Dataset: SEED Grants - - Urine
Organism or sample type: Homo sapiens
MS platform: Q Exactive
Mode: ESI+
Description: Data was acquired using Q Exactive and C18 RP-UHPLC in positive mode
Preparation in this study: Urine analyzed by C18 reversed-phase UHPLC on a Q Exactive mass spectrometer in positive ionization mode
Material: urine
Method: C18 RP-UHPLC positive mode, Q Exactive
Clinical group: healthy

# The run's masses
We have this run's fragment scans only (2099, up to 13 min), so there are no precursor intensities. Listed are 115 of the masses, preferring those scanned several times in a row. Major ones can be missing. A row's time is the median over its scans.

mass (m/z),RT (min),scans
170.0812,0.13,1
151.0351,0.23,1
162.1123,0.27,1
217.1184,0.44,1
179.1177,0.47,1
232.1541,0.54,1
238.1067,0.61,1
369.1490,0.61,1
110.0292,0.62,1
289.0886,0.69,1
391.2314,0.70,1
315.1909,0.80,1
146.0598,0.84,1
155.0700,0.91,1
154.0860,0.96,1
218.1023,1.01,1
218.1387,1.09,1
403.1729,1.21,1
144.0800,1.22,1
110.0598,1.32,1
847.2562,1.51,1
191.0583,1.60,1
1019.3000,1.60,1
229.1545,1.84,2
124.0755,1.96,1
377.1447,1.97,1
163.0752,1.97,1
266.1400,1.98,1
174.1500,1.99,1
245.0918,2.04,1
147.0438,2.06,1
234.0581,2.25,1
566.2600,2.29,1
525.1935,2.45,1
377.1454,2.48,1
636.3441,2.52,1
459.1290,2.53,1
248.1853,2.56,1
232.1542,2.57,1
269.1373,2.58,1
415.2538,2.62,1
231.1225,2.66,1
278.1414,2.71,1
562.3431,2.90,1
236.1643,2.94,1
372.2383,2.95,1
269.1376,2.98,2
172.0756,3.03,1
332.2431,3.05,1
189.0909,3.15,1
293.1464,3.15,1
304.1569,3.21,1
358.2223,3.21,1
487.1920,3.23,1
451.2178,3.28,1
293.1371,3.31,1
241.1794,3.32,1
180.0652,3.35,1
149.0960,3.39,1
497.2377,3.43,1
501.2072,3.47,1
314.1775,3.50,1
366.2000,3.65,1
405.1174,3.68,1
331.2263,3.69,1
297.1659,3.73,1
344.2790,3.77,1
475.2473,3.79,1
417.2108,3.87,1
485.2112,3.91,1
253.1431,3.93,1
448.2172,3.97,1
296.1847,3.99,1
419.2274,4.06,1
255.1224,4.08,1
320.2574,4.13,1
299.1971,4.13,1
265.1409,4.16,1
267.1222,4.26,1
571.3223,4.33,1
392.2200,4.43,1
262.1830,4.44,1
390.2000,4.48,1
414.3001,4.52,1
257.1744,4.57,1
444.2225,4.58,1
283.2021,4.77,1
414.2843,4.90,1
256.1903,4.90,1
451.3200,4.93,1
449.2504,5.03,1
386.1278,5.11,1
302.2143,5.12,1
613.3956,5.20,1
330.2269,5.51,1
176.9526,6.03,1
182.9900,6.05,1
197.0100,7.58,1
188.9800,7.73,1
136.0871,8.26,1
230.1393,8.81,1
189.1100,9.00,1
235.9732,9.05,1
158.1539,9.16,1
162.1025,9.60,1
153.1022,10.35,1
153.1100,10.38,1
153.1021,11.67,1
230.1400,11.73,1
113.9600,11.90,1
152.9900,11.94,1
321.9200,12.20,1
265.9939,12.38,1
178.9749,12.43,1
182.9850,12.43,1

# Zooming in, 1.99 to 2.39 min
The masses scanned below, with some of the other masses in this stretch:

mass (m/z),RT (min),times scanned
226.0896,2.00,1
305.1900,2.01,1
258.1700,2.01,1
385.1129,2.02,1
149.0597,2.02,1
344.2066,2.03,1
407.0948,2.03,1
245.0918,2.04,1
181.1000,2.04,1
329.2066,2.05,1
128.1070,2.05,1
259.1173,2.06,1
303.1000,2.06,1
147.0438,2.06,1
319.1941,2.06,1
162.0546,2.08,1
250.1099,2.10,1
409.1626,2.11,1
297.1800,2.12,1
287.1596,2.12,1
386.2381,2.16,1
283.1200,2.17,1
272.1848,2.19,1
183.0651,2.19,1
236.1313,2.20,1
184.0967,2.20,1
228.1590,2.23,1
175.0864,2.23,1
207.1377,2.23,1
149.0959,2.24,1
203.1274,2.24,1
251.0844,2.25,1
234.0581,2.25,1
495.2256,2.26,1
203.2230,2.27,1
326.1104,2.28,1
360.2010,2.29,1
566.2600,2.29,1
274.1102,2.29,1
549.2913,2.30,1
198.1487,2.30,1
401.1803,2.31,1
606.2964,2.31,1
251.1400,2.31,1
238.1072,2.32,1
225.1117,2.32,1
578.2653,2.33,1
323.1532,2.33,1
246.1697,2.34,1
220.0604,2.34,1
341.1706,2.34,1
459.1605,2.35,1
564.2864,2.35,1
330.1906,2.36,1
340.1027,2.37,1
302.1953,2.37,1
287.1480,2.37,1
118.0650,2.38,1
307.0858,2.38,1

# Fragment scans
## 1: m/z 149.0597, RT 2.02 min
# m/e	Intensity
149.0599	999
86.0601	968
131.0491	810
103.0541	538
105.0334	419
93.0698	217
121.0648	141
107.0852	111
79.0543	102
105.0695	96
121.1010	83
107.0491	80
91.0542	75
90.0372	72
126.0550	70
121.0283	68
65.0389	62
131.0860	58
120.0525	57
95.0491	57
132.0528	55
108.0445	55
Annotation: Ion C9H9O2+, likely [M+H]+ of C9H8O2; structure open.
Peaks:
m/z 65.0389 C5H5+ (loss of C4H4O2)
m/z 79.0543 C6H7+ (loss of C3H2O2)
m/z 91.0542 C7H7+ (loss of C2H2O2)
m/z 93.0698 C7H9+ (loss of C2O2)
m/z 95.0491 C6H7O+ (loss of C3H2O)
m/z 103.0541 C8H7+ (loss of CH2O2)
m/z 105.0334 C7H5O+ (loss of C2H4O)
m/z 105.0695 C8H9+ (loss of CO2)
m/z 107.0491 C7H7O+ (loss of C2H2O)
m/z 121.0283 C7H5O2+ (loss of C2H4)
m/z 121.0648 C8H9O+ (loss of CO)
m/z 131.0491 C9H7O+ (loss of H2O)
m/z 149.0599 C9H9O2+ (precursor)
Chance of each structure for C9H8O2 [M+H]+:
0.06 spiro[4.4]nona-2,7-diene-4,9-dione, O=C1C=CCC12CC=CC2=O
0.04 3-(2-Hydroxyphenyl)-2-propenal, O=CC=Cc1ccccc1O
0.90 something else

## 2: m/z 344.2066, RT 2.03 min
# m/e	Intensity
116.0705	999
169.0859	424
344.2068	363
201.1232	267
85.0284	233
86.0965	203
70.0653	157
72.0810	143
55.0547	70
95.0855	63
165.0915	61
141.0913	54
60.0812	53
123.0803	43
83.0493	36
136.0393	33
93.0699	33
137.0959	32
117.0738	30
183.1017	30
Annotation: A weak lead: CAR 10:2;O2, C17H29NO6, [M+H]+.
Peaks:
m/z 55.0547 C4H7+
m/z 60.0812 C3H10N+
m/z 70.0653 C4H8N+
m/z 72.0810 C4H10N+
m/z 85.0284 C4H5O2+
m/z 86.0965 C5H12N+
m/z 95.0855 C7H11+
m/z 116.0705 C5H10NO2+
m/z 123.0803 C8H11O+
m/z 141.0913 C8H13O2+
m/z 165.0915 C10H13O2+ (loss of C7H17NO4)
m/z 169.0859 C9H13O3+ (loss of C8H17NO3)
m/z 344.2068 C17H30NO6+ (precursor)

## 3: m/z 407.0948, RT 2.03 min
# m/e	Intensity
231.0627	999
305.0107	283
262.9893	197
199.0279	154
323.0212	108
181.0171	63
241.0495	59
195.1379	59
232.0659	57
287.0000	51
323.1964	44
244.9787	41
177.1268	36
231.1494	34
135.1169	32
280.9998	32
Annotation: Ion C17H20NaO10+, likely [M+Na]+ of C17H20O10; structure open.
Peaks:
m/z 231.0627 C11H12NaO4+ (loss of C6H8O6)
m/z 241.0495 C14H9O4+
m/z 287.0000 C8H8NaO10+ (loss of C9H12)

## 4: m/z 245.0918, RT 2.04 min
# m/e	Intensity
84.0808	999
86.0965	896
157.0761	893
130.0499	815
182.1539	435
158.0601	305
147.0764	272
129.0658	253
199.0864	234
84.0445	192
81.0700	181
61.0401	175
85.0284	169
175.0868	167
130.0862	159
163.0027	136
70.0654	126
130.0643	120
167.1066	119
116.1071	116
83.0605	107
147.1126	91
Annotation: Composition C13H13N2O3+; not identified further.
Peaks:
m/z 70.0654 C4H8N+ (loss of C9H5NO3)
m/z 81.0700 C6H9+ (loss of C7H4N2O3)
m/z 83.0605 C4H7N2+ (loss of C9H6O3)
m/z 84.0445 C4H6NO+ (loss of C9H7NO2)
m/z 85.0284 C4H5O2+ (loss of C9H8N2O)
m/z 129.0658 C5H9N2O2+ (loss of C8H4O)
m/z 130.0499 C5H8NO3+ (loss of C8H5N)
m/z 130.0643 C9H8N+ (loss of C4H5NO3)
m/z 157.0761 C10H9N2+ (loss of C3H4O3)
m/z 158.0601 C10H8NO+ (loss of C3H5NO2)
m/z 175.0868 C10H11N2O+ (loss of C3H2O2)
m/z 199.0864 C12H11N2O+ (loss of CH2O2)

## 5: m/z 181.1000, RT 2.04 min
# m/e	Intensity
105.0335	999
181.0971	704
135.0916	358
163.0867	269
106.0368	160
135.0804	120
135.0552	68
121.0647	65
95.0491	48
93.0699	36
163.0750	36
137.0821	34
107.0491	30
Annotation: Not annotated.

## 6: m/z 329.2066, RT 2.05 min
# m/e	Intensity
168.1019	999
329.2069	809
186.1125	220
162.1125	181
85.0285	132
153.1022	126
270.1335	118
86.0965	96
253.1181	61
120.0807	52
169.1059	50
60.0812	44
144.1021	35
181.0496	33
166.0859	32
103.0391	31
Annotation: Ion C16H29N2O5+, likely [M+H]+ of C16H28N2O5; structure open.
Peaks:
m/z 60.0812 C3H10N+
m/z 85.0285 C4H5O2+
m/z 86.0965 C5H12N+
m/z 120.0807 C8H10N+
m/z 153.1022 C8H13N2O+ (loss of C8H16O4)
m/z 162.1125 C7H16NO3+ (loss of C9H13NO2)
m/z 168.1019 C9H14NO2+ (loss of C7H15NO3)
m/z 186.1125 C9H16NO3+ (loss of C7H13NO2)
m/z 270.1335 C13H20NO5+ (loss of C3H9N)
m/z 329.2069 C16H29N2O5+ (precursor)
Chance of each structure for C16H28N2O5 [M+H]+:
0.18 C[N+](C)(C)CC(CC(=O)[O-])OC(=O)CCC(=O)N1CCCCC1 (in silico)
0.82 something else

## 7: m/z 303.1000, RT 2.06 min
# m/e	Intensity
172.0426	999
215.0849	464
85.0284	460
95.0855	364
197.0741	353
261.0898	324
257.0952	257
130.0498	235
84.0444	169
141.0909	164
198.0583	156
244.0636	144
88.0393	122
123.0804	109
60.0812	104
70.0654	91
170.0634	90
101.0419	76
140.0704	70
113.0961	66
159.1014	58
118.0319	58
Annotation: Ion C12H19N2O5S+, likely [M+H]+ of C12H18N2O5S; structure open. Class: Carboxylic acids and derivatives.
Peaks:
m/z 60.0812 C3H10N+
m/z 70.0654 C4H8N+
m/z 84.0444 C4H6NO+
m/z 85.0284 C4H5O2+
m/z 88.0393 C3H6NO2+
m/z 95.0855 C7H11+
m/z 101.0419 C5H9S+
m/z 113.0961 C7H13O+ (loss of C5H6N2O4S)
m/z 118.0319 C4H8NOS+ (loss of C8H11NO4)
m/z 123.0804 C8H11O+ (loss of C4H8N2O4S)
m/z 130.0498 C5H8NO3+ (loss of C7H11NO2S)
m/z 140.0704 C7H10NO2+ (loss of C5H9NO3S)
m/z 141.0909 C8H13O2+ (loss of C4H6N2O3S)
m/z 159.1014 C8H15O3+ (loss of C4H4N2O2S)
m/z 170.0634 C8H12NOS+ (loss of C4H7NO4)
m/z 172.0426 C7H10NO2S+ (loss of C5H9NO3)
m/z 197.0741 C9H13N2OS+ (loss of C3H6O4)
m/z 198.0583 C9H12NO2S+ (loss of C3H7NO3)
m/z 215.0849 C9H15N2O2S+ (loss of C3H4O3)
m/z 244.0636 C10H14NO4S+ (loss of C2H5NO)
m/z 257.0952 C11H17N2O3S+ (loss of CH2O2)
m/z 261.0898 C10H17N2O4S+ (loss of C2H2O)

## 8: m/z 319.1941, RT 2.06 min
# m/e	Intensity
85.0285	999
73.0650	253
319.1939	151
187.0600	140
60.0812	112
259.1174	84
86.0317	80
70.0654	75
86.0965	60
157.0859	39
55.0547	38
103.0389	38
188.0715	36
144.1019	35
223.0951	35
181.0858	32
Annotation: A weak lead: CAR 8:1;O2, C15H27NO6, [M+H]+. The selected precursor is its M+1 isotope peak.

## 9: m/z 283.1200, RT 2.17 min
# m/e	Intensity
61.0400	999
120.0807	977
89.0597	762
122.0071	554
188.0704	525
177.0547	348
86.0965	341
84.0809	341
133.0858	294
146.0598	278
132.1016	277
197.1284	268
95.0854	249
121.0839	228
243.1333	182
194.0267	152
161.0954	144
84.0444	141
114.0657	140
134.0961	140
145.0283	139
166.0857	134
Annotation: Small ions: 134.0961 C9H12N+, 133.0858 C6H13O3+, 120.0807 C8H10N+, 114.0657 C4H8N3O+, 95.0854 C7H11+, 89.0597 C4H9O2+, 86.0965 C5H12N+, 84.0809 C5H10N+, 84.0444 C4H6NO+.

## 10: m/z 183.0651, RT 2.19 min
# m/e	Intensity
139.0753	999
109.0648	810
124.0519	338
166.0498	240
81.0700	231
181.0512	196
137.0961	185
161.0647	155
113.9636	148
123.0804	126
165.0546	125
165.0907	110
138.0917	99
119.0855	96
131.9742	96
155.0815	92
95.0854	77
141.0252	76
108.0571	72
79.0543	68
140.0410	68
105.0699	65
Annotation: Ion C9H11O4+, likely [M+H]+ of C9H10O4; structure open.
Peaks:
m/z 79.0543 C6H7+ (loss of C3H4O4)
m/z 81.0700 C6H9+ (loss of C3H2O4)
m/z 95.0854 C7H11+ (loss of C2O4)
m/z 105.0699 C8H9+ (loss of CH2O4)
m/z 109.0648 C7H9O+ (loss of C2H2O3)
m/z 124.0519 C7H8O2+•
m/z 139.0753 C8H11O2+ (loss of CO2)
m/z 165.0546 C9H9O3+ (loss of H2O)
Chance of each structure for C9H10O4 [M+H]+:
0.48 Veratric acid, COc1ccc(C(=O)O)cc1OC
0.52 something else

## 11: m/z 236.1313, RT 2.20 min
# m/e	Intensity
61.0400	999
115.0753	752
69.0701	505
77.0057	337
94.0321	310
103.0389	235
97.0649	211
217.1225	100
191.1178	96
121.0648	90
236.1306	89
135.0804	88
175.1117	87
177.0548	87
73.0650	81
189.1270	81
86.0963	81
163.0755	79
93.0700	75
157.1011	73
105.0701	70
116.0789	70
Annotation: Small ions: 115.0753 C6H11O2+, 103.0389 C4H7O3+, 86.0963 C5H12N+, 73.0650 C4H9O+, 69.0701 C5H9+.

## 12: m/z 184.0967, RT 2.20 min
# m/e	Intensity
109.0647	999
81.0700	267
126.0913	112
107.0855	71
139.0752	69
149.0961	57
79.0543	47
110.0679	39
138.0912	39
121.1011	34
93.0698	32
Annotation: Ion C9H14NO3+, likely [M+H]+ of C9H13NO3; structure open. Class: Carboxylic acids and derivatives.
Peaks:
m/z 79.0543 C6H7+ (loss of C3H7NO3)
m/z 81.0700 C6H9+ (loss of C3H5NO3)
m/z 107.0855 C8H11+ (loss of CH3NO3)
m/z 109.0647 C7H9O+ (loss of C2H5NO2)
m/z 126.0913 C7H12NO+ (loss of C2H2O2)
m/z 139.0752 C8H11O2+ (loss of CH3NO)

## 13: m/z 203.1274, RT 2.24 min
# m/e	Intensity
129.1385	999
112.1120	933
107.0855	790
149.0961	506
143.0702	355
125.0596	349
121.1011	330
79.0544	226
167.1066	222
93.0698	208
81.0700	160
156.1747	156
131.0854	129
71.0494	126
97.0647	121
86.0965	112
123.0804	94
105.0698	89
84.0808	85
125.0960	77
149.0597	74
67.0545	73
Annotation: Losses from the precursor: 2 H2O to 167.1066, 3 H2O to 149.0961. Small ions: 143.0702 C7H11O3+, 129.1385 C7H17N2+, 125.0960 C8H13O+, 112.1120 C7H14N+, 97.0647 C6H9O+, 86.0965 C5H12N+, 84.0808 C5H10N+, 81.0700 C6H9+, 71.0494 C4H7O+, 67.0545 C5H7+.

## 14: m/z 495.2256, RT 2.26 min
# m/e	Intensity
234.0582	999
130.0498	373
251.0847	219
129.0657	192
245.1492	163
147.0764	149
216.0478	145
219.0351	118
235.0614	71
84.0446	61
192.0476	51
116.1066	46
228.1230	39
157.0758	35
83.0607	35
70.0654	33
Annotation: Small ions: 147.0764 C5H11N2O3+, 130.0498 C5H8NO3+, 129.0657 C5H9N2O2+, 84.0446 C4H6NO+.

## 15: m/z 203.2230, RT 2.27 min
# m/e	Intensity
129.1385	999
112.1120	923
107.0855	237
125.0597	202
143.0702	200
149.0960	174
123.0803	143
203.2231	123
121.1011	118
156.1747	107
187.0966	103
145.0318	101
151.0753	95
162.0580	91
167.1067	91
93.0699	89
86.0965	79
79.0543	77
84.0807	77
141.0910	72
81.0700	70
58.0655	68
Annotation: Tentatively Spermine, NCCCNCCCCNCCCN (C10H26N4, [M+H]+). Much of the strong signal is not assigned to this ion.

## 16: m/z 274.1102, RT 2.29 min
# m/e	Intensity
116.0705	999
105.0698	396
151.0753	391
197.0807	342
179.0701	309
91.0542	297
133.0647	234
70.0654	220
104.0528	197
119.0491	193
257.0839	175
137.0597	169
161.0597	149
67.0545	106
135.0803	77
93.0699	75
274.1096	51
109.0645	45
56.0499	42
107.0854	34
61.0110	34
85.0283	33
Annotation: Ion formula probably C12H20NO4S+.
Peaks:
m/z 56.0499 C3H6N+
m/z 67.0545 C5H7+
m/z 70.0654 C4H8N+
m/z 91.0542 C7H7+ (loss of C5H13NO4S)
m/z 93.0699 C7H9+ (loss of C5H11NO4S)
m/z 104.0528 C4H10NS+ (loss of C8H10O4)
m/z 105.0698 C8H9+ (loss of C4H11NO4S)
m/z 109.0645 C7H9O+ (loss of C5H11NO3S)
m/z 116.0705 C5H10NO2+ (loss of C7H10O2S)
m/z 119.0491 C8H7O+
m/z 133.0647 C9H9O+
m/z 135.0803 C9H11O+ (loss of C3H9NO3S)
m/z 137.0597 C8H9O2+ (loss of C4H11NO2S)
m/z 151.0753 C9H11O2+ (loss of C3H9NO2S)
m/z 161.0597 C10H9O2+
m/z 179.0701 C10H11O3+
m/z 197.0807 C10H13O4+ (loss of C2H7NS)
m/z 257.0839 C12H17O4S+ (loss of NH3)
m/z 274.1096 C12H20NO4S+ (precursor)

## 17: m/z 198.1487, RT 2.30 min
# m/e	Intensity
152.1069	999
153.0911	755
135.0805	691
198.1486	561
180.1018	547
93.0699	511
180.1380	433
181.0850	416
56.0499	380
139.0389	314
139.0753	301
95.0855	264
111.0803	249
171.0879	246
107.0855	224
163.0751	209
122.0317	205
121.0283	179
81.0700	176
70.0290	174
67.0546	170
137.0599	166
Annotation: Composition C11H20NO2+; not identified further.
Peaks:
m/z 56.0499 C3H6N+ (loss of C8H14O2)
m/z 67.0546 C5H7+ (loss of C6H13NO2)
m/z 70.0290 C3H4NO+ (loss of C8H16O)
m/z 81.0700 C6H9+ (loss of C5H11NO2)
m/z 93.0699 C7H9+ (loss of C4H11NO2)
m/z 95.0855 C7H11+ (loss of C4H9NO2)
m/z 107.0855 C8H11+ (loss of C3H9NO2)
m/z 111.0803 C7H11O+ (loss of C4H9NO)
m/z 135.0805 C9H11O+
m/z 139.0753 C8H11O2+ (loss of C3H9N)
m/z 152.1069 C9H14NO+ (loss of C2H6O)
m/z 153.0911 C9H13O2+ (loss of C2H7N)
m/z 180.1380 C11H18NO+ (loss of H2O)
m/z 198.1486 C11H20NO2+ (precursor)

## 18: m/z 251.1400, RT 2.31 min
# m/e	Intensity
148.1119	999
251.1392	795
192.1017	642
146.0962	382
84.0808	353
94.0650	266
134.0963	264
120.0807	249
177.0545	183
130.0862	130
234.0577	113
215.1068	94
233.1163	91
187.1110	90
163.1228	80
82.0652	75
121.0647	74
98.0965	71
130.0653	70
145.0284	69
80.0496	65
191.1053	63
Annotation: Composition C13H19N2O3+; not identified further.
Peaks:
m/z 80.0496 C5H6N+ (loss of C8H13NO3)
m/z 82.0652 C5H8N+ (loss of C8H11NO3)
m/z 84.0808 C5H10N+ (loss of C8H9NO3)
m/z 94.0650 C6H8N+ (loss of C7H11NO3)
m/z 98.0965 C6H12N+ (loss of C7H7NO3)
m/z 120.0807 C8H10N+ (loss of C5H9NO3)
m/z 121.0647 C8H9O+ (loss of C5H10N2O2)
m/z 130.0653 C9H8N+ (loss of C4H11NO3)
m/z 130.0862 C6H12NO2+ (loss of C7H7NO)
m/z 134.0963 C9H12N+ (loss of C4H7NO3)
m/z 146.0962 C10H12N+ (loss of C3H7NO3)
m/z 148.1119 C10H14N+ (loss of C3H5NO3)
m/z 163.1228 C10H15N2+ (loss of C3H4O3)
m/z 177.0545 C10H9O3+ (loss of C3H10N2)
m/z 192.1017 C11H14NO2+ (loss of C2H5NO)
m/z 251.1392 C13H19N2O3+ (precursor)

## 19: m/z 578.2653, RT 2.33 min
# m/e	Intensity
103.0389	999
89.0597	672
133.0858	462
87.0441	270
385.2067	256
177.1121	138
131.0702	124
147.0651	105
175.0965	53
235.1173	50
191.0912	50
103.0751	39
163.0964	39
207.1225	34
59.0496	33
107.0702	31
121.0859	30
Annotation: Ion C22H44NO16+, likely [M+NH4]+ of C22H40O16; structure open. Class: Organooxygen compounds.
Peaks:
m/z 87.0441 C4H7O2+
m/z 89.0597 C4H9O2+
m/z 103.0389 C4H7O3+
m/z 131.0702 C6H11O3+
m/z 133.0858 C6H13O3+
m/z 147.0651 C6H11O4+
m/z 175.0965 C8H15O4+
m/z 177.1121 C8H17O4+
m/z 191.0912 C8H15O5+
m/z 235.1173 C10H19O6+
m/z 385.2067 C16H33O10+ (loss of C6H11NO6)
Chance of each structure for C22H40O16 [M+NH4]+:
0.14 O=C(COCCOCCOCCOCCOCCOCCOCCO)OC1OC(C(=O)O)C(O)C(O)C1O (in silico)
0.86 something else

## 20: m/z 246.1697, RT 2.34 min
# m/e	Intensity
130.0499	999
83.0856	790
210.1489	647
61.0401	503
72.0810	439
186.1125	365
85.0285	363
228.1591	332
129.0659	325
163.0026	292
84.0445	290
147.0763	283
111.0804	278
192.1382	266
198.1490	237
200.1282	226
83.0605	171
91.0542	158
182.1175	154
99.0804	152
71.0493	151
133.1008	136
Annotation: Composition C12H24NO4+; not identified further.
Peaks:
m/z 71.0493 C4H7O+ (loss of C8H17NO3)
m/z 72.0810 C4H10N+ (loss of C8H14O4)
m/z 83.0856 C6H11+ (loss of C6H13NO4)
m/z 84.0445 C4H6NO+ (loss of C8H18O3)
m/z 85.0285 C4H5O2+ (loss of C8H19NO2)
m/z 91.0542 C7H7+
m/z 99.0804 C6H11O+ (loss of C6H13NO3)
m/z 111.0804 C7H11O+ (loss of C5H13NO3)
m/z 130.0499 C5H8NO3+ (loss of C7H16O)
m/z 133.1008 C10H13+
m/z 182.1175 C10H16NO2+
m/z 186.1125 C9H16NO3+ (loss of C3H8O)
m/z 192.1382 C12H18NO+ (loss of 3 H2O)
m/z 198.1490 C11H20NO2+ (loss of CH4O2)
m/z 200.1282 C10H18NO3+ (loss of C2H6O)
m/z 210.1489 C12H20NO2+ (loss of 2 H2O)
m/z 228.1591 C12H22NO3+ (loss of H2O)

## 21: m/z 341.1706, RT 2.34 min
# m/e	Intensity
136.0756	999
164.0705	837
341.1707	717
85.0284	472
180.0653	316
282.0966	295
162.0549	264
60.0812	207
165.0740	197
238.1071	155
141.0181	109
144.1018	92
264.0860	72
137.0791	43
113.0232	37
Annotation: Ion formula probably C16H25N2O6+.
Peaks:
m/z 60.0812 C3H10N+
m/z 85.0284 C4H5O2+
m/z 136.0756 C8H10NO+
m/z 141.0181 C6H5O4+
m/z 144.1018 C7H14NO2+ (loss of C9H11NO4)
m/z 162.0549 C9H8NO2+ (loss of C7H17NO4)
m/z 164.0705 C9H10NO2+ (loss of C7H15NO4)
m/z 180.0653 C9H10NO3+ (loss of C7H15NO3)
m/z 238.1071 C12H16NO4+ (loss of C4H9NO2)
m/z 264.0860 C13H14NO5+
m/z 282.0966 C13H16NO6+ (loss of C3H9N)
m/z 341.1707 C16H25N2O6+ (precursor)

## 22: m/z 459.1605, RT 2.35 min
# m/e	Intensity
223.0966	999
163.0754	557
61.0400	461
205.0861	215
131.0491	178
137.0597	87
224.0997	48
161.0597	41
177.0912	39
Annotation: Ion formula probably C19H27N2O11+. This ion alone may not settle the call.
Peaks:
m/z 131.0491 C9H7O+
m/z 137.0597 C8H9O2+
m/z 161.0597 C10H9O2+
m/z 163.0754 C10H11O2+
m/z 205.0861 C12H13O3+
m/z 223.0966 C12H15O4+

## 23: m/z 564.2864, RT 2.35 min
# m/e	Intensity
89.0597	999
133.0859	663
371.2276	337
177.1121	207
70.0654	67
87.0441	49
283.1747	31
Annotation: Ion C22H46NO15+, likely [M+NH4]+ of C22H42O15; structure open. Class: Organooxygen compounds.
Peaks:
m/z 87.0441 C4H7O2+
m/z 89.0597 C4H9O2+
m/z 133.0859 C6H13O3+
m/z 177.1121 C8H17O4+
m/z 371.2276 C16H35O9+ (loss of C6H11NO6)
Chance of each structure for C22H42O15 [M+NH4]+:
0.16 O=C(O)C1OC(OCCOCCOCCOCCOCCOCCOCCOCCO)C(O)C(O)C1O (in silico)
0.84 something else

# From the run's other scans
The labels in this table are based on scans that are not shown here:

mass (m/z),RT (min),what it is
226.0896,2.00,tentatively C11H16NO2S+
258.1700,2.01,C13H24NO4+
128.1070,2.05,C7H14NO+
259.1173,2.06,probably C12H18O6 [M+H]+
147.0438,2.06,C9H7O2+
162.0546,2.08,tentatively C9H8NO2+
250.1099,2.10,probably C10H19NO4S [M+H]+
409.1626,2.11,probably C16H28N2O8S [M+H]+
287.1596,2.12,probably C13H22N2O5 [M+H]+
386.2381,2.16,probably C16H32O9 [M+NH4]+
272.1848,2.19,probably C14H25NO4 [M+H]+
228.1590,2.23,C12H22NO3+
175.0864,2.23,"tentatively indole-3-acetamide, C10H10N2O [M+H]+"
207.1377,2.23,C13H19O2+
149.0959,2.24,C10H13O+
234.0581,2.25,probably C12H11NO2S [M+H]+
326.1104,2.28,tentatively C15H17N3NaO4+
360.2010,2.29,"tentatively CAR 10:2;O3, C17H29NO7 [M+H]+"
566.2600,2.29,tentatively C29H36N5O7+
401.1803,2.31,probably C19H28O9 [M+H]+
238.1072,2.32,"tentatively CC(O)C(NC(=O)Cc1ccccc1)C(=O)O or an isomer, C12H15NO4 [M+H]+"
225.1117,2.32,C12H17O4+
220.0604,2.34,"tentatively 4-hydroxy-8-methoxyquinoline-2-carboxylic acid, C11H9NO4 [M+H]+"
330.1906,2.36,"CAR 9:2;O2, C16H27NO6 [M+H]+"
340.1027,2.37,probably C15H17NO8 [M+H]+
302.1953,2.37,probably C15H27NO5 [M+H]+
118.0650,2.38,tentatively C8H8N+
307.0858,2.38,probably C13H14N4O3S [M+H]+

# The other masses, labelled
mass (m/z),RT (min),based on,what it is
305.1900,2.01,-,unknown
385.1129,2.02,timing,probably [M+H]+ of the molecule that gives 407.0948 (C17H20O10)
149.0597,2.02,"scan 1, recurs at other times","probably C9H8O2 [M+H]+ (perhaps background, or a peak's tail)"
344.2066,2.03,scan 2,"tentatively CAR 10:2;O2, C17H29NO6 [M+H]+"
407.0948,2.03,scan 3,probably C17H20O10 [M+Na]+
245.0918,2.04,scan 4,C13H13N2O3+
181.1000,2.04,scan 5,unknown
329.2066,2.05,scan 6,probably C16H28N2O5 [M+H]+
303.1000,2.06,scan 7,probably C12H18N2O5S [M+H]+
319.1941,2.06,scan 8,perhaps an isotope peak of C15H28NO6+
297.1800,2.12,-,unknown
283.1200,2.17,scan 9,unknown
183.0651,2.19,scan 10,probably C9H10O4 [M+H]+
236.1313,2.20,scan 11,unknown
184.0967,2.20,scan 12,probably C9H13NO3 [M+H]+
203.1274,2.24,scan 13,unknown
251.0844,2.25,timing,probably [M+NH4]+ of the molecule that gives 234.0581 (C12H11NO2S)
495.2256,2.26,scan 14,unknown
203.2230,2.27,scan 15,"tentatively Spermine, C10H26N4 [M+H]+ (the spectrum may be mixed)"
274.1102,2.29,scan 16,tentatively C12H20NO4S+
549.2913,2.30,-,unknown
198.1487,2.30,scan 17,C11H20NO2+
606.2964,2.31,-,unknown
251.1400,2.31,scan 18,C13H19N2O3+
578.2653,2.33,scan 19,"probably C22H40O16 [M+NH4]+, in a PEG-type series, so probably a contaminant"
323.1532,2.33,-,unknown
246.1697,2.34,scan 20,C12H24NO4+
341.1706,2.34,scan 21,tentatively C16H25N2O6+
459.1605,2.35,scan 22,tentatively C19H27N2O11+
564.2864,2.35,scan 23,probably C22H42O15 [M+NH4]+
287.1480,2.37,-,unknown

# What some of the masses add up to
- At 2.03 min, 2 masses probably come from one molecule, C17H20O10: 407.0948 [M+Na]+ and 385.1129 [M+H]+.
- At 2.25 min, 2 masses probably come from one molecule, C12H11NO2S: 234.0581 [M+H]+ and 251.0844 [M+NH4]+.